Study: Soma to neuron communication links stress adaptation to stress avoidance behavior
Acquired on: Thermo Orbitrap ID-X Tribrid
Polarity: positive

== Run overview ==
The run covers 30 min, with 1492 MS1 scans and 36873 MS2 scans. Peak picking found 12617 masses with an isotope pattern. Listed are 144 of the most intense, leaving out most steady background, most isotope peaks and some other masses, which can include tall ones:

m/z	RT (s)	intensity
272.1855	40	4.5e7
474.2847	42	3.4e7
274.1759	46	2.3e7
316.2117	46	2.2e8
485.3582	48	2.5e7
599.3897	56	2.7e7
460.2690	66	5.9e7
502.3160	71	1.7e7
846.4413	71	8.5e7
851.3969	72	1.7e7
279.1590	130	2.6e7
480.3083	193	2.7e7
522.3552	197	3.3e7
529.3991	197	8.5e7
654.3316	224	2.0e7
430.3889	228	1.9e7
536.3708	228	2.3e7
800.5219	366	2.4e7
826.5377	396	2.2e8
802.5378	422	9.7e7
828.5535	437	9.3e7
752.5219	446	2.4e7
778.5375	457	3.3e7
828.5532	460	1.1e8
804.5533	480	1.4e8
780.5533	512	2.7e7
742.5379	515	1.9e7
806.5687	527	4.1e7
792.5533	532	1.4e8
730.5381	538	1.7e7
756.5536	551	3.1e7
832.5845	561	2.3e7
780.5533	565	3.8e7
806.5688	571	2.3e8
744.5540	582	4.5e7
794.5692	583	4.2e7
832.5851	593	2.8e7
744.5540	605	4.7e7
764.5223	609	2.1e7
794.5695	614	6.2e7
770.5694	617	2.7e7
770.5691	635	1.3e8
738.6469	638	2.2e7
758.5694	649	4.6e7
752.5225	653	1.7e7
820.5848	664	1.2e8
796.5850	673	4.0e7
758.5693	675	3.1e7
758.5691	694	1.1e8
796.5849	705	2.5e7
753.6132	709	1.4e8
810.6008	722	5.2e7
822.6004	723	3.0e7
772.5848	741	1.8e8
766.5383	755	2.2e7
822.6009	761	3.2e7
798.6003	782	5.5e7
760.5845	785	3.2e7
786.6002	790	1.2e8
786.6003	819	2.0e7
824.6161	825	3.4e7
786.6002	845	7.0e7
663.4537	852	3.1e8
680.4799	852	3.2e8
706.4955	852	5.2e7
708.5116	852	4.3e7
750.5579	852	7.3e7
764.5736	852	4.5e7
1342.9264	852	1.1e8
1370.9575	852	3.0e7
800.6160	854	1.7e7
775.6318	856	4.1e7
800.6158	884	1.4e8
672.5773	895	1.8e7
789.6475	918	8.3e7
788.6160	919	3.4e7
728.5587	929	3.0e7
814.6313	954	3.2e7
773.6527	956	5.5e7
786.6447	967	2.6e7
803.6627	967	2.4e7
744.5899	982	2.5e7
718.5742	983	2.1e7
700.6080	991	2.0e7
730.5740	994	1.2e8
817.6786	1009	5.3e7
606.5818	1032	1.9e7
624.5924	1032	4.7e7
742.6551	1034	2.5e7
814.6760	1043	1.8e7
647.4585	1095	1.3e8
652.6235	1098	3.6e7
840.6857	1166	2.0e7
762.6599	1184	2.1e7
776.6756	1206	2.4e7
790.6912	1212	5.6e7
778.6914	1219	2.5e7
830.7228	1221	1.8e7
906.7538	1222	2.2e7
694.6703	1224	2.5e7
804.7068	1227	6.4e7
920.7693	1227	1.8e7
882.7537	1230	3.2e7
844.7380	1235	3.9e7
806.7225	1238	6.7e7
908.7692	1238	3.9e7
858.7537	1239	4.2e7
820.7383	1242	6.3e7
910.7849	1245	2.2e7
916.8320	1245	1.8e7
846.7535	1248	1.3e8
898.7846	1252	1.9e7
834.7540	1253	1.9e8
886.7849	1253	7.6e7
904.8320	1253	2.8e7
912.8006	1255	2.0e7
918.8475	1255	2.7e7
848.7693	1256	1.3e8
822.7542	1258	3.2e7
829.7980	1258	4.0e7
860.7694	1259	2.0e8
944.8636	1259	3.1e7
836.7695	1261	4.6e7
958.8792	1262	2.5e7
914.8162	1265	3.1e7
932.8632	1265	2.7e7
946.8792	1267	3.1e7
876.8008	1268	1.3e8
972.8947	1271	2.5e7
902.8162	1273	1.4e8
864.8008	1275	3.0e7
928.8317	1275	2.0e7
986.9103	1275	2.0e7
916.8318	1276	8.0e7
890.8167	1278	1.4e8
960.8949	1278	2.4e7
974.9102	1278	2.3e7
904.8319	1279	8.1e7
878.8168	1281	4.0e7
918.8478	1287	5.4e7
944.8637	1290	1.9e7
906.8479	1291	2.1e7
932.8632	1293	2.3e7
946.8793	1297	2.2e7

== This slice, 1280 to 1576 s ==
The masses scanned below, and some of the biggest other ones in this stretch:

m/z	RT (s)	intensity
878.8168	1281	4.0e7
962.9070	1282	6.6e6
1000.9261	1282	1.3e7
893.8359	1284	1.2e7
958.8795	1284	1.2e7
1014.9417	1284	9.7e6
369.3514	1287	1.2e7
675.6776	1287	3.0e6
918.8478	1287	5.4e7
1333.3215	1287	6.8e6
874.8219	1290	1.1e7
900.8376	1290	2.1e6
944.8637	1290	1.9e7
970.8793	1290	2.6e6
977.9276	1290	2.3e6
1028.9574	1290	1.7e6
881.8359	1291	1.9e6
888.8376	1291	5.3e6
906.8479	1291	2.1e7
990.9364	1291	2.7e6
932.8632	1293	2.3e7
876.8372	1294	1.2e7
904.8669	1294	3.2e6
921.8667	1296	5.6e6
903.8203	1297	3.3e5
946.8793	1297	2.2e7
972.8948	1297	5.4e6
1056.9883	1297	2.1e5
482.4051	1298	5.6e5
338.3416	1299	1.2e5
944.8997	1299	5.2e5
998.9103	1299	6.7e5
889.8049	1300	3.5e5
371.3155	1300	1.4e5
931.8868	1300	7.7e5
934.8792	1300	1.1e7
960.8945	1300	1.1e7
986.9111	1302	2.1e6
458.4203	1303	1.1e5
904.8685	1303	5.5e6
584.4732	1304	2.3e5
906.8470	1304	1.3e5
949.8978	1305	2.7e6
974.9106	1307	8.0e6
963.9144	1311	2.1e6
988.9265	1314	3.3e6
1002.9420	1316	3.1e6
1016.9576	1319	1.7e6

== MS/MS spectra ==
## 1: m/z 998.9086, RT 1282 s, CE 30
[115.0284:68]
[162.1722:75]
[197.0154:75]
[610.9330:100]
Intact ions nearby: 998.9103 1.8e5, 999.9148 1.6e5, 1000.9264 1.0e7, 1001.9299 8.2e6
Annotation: Ion formula probably C64H120NO6+. A better scan would help confirm this. Much of the strong signal is not assigned to this ion.

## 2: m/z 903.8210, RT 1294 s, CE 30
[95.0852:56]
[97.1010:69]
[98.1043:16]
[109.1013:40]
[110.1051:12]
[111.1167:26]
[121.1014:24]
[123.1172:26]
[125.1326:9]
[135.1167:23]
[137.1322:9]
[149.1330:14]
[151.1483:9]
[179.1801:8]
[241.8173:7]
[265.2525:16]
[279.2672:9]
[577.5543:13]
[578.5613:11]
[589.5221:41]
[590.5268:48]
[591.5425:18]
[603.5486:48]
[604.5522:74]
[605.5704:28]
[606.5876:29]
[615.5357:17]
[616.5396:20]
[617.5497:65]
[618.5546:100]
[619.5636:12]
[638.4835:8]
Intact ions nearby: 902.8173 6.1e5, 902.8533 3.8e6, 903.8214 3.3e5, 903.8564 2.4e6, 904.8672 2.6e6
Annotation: The ion is C57H108NO6+. Class: Glycerolipids. The selected precursor is its M+1 isotope peak. The spectrum may be mixed.

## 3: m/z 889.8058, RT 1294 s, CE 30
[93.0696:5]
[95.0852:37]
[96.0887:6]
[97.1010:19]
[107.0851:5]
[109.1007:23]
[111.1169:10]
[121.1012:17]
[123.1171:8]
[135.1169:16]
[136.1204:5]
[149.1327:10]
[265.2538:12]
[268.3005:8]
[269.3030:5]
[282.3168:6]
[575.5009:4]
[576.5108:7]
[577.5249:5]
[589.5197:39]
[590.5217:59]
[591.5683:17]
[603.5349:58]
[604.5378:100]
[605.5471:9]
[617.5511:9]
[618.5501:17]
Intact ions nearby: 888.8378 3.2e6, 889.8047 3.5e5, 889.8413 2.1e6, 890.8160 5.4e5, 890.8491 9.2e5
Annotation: Ion formula probably C56H106NO6+. Class: Glycerolipids. The selected precursor is its M+1 isotope peak. The spectrum may be mixed.

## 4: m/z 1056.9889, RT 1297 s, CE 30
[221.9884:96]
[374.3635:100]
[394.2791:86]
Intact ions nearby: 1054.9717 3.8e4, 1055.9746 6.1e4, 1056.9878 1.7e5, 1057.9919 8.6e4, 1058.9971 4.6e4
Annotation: Ion formula probably C68H130NO6+. Much of the strong signal is not assigned to this ion.

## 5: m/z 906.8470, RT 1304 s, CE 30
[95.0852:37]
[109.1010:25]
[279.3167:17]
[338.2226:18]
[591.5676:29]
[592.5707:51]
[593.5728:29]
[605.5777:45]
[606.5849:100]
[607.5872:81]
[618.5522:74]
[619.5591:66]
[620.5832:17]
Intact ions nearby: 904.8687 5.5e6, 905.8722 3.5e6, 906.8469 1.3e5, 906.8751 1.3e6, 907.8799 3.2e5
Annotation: The ion is C57H112NO6+. A better scan would help confirm this. The spectrum may be mixed.

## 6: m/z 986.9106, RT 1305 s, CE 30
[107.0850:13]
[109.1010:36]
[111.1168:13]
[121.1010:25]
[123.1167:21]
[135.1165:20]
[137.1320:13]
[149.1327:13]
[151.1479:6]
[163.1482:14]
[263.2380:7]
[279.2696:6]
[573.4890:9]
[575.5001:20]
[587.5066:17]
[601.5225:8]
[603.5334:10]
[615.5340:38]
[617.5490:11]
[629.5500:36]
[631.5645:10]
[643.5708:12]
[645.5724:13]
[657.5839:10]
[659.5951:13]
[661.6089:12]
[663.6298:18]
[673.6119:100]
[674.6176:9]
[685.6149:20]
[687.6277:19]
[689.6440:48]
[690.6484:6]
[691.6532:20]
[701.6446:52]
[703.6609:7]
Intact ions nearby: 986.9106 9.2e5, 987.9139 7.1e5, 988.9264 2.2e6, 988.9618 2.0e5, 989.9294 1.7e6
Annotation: Level 3: TG 60:3 | C63H116O6 | [M+NH4]+.
Fragment ions: 701.6446 C46H85O4+ | 689.6440 C45H85O4+ | 687.6277 C45H83O4+ | 673.6119 C44H81O4+ | 659.5951 C43H79O4+ | 631.5645 C41H75O4+ | 629.5500 C41H73O4+ | 617.5490 C40H73O4+ | 615.5340 C40H71O4+ | 603.5334 C39H71O4+ | 163.1482 C12H19+ | 151.1479 C11H19+ | 149.1327 C11H17+ | 137.1320 C10H17+ | 135.1165 C10H15+ | 123.1167 C9H15+ | 121.1010 C9H13+ | 111.1168 C8H15+ | 109.1010 C8H13+ | 107.0850 C8H11+

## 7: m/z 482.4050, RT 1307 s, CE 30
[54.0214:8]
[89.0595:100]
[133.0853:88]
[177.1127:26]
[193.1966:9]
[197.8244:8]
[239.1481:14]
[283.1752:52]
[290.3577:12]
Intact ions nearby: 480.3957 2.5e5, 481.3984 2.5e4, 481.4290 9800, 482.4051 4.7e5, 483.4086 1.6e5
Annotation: C25H56NO7+; most likely C25H52O7 as [M+NH4]+. No structure assigned. Class: Organooxygen compounds.
Structure candidates for C25H52O7 [M+NH4]+, most likely first: CCCCCCCCCCCCCOCCOCCOCCOCCOCCOCCO 0.28 | CCCCCCCCCCCC(C)OCCOCCOCCOCCOCCOCCO (in silico) 0.06 | something else 0.66
Fragment ions: 283.1752 C12H27O7+ (C13H29N lost) | 239.1481 C10H23O6+

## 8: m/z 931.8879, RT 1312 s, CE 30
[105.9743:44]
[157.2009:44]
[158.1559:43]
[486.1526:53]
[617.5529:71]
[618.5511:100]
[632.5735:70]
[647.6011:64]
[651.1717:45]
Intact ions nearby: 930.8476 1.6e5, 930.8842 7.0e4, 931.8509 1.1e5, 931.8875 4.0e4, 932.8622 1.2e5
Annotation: Ion formula probably C60H116NO5+. The selected precursor is its M+1 isotope peak. The spectrum may be mixed.

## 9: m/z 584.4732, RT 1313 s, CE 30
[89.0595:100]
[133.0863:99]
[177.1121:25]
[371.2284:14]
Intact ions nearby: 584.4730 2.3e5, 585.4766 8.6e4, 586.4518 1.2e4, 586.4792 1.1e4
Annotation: Tentatively CCCCCCCCCCCCCCOCCOCCOCCOCCOCCOCCOCCOCCO or a related isomer (C30H62O9, [M+NH4]+).
Fragment ions: 177.1121 C8H17O4+ | 133.0863 C6H13O3+ | 89.0595 C4H9O2+

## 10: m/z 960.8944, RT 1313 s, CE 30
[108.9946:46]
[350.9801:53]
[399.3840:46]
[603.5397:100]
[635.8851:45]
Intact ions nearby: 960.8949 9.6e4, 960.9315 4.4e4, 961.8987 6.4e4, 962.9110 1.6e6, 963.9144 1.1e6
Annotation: Ion formula probably C61H118NO6+.

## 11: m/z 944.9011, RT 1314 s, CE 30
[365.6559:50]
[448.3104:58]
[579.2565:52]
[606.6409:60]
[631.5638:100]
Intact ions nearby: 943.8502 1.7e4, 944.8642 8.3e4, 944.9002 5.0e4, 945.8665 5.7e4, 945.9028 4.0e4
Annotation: Ion formula probably C61H118NO5+. A better scan would help confirm this. The spectrum may be mixed.

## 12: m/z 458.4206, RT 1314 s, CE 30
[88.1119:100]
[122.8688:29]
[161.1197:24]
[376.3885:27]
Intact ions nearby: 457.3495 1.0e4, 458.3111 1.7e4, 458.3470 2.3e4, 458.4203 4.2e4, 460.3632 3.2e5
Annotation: Ion formula probably C27H56NO4+. A better scan would help confirm this. The spectrum may be mixed.
Fragment ions: 161.1197 C11H15N+• | 88.1119 C5H14N+

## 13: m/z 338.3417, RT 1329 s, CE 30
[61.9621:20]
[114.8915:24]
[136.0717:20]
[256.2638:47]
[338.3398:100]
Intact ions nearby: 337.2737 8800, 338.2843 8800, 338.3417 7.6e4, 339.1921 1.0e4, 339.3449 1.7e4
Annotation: Ion formula probably C22H44NO+.

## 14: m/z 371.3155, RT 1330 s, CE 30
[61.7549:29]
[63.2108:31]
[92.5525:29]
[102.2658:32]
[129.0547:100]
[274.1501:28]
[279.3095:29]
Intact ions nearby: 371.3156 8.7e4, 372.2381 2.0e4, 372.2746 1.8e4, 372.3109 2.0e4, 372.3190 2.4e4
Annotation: Ion formula probably C22H43O4+. Much of the strong signal is not assigned to this ion.

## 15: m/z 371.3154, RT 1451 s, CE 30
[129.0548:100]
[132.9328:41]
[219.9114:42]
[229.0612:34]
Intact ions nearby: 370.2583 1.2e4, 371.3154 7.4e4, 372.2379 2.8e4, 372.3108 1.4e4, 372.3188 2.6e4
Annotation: Ion formula probably C22H43O4+. Much of the strong signal is not assigned to this ion.

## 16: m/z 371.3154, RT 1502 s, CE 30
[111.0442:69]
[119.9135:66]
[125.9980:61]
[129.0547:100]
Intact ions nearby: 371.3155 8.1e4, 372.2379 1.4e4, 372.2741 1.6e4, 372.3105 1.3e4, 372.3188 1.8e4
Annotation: The ion is C22H43O4+.
Fragment ions: 129.0547 C6H9O3+ | 111.0442 C6H7O2+

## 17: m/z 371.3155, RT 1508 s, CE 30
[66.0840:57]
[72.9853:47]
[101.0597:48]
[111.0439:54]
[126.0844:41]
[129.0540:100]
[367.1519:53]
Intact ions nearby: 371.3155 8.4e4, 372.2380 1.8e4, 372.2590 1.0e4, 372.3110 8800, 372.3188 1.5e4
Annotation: The ion is C22H43O4+.
Fragment ions: 129.0540 C6H9O3+ | 111.0439 C6H7O2+ | 101.0597 C5H9O2+

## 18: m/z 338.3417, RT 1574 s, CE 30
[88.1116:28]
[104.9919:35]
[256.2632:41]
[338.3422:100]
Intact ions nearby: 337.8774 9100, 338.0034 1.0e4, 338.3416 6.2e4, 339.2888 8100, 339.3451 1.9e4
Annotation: The ion is C22H44NO+.
Structure candidates for C22H43NO [M+H]+, most likely first: N-cyclohexylhexadecanamide, CCCCCCCCCCCCCCCC(=O)NC1CCCCC1 0.28 | something else 0.72
Fragment ions: 338.3422 precursor | 256.2632 C16H34NO+ (C6H10 lost) | 88.1116 C5H14N+

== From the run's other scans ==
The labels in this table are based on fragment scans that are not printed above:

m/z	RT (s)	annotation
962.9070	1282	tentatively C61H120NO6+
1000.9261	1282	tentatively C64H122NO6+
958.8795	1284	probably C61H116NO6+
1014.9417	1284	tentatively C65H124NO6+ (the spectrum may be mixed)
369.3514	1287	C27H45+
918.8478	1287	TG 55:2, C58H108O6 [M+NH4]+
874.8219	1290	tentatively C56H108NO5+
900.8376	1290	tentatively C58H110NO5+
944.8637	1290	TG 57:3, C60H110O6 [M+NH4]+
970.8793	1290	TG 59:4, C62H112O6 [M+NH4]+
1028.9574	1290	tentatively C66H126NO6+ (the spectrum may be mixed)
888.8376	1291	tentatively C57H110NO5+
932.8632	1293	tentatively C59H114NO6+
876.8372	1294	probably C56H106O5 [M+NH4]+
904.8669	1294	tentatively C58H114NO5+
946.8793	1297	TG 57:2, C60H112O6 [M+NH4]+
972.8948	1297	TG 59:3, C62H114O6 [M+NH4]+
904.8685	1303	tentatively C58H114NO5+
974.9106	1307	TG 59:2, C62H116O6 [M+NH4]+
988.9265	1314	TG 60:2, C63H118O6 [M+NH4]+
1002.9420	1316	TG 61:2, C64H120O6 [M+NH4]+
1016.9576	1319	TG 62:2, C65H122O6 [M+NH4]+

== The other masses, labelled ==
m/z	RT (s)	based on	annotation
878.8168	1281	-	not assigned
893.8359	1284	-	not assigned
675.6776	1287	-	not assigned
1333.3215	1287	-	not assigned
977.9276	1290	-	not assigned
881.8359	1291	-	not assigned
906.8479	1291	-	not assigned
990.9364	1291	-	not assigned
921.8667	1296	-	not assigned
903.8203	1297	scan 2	perhaps an isotope peak of C57H108NO6+
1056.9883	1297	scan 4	tentatively C68H130NO6+ (the spectrum may be mixed)
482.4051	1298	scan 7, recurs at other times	probably C25H52O7 [M+NH4]+ (perhaps background, or a peak's tail)
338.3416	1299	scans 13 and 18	tentatively C22H44NO+
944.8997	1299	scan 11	tentatively C61H118NO5+ (the spectrum may be mixed)
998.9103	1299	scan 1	tentatively C64H120NO6+ (the spectrum may be mixed)
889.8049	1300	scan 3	perhaps an isotope peak of C56H106NO6+
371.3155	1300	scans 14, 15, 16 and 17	tentatively C22H43O4+ (the spectrum may be mixed)
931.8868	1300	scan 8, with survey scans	probably an isotope peak of 930.8841
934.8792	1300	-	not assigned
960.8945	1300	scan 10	tentatively C61H118NO6+
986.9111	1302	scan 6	TG 60:3, C63H116O6 [M+NH4]+
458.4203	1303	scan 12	tentatively C27H56NO4+ (the spectrum may be mixed)
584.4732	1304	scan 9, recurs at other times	tentatively CCCCCCCCCCCCCCOCCOCCOCCOCCOCCOCCOCCOCCO or an isomer, C30H62O9 [M+NH4]+, usually a lab contaminant (perhaps background, or a peak's tail)
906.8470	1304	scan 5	probably C57H112NO6+ (the spectrum may be mixed)
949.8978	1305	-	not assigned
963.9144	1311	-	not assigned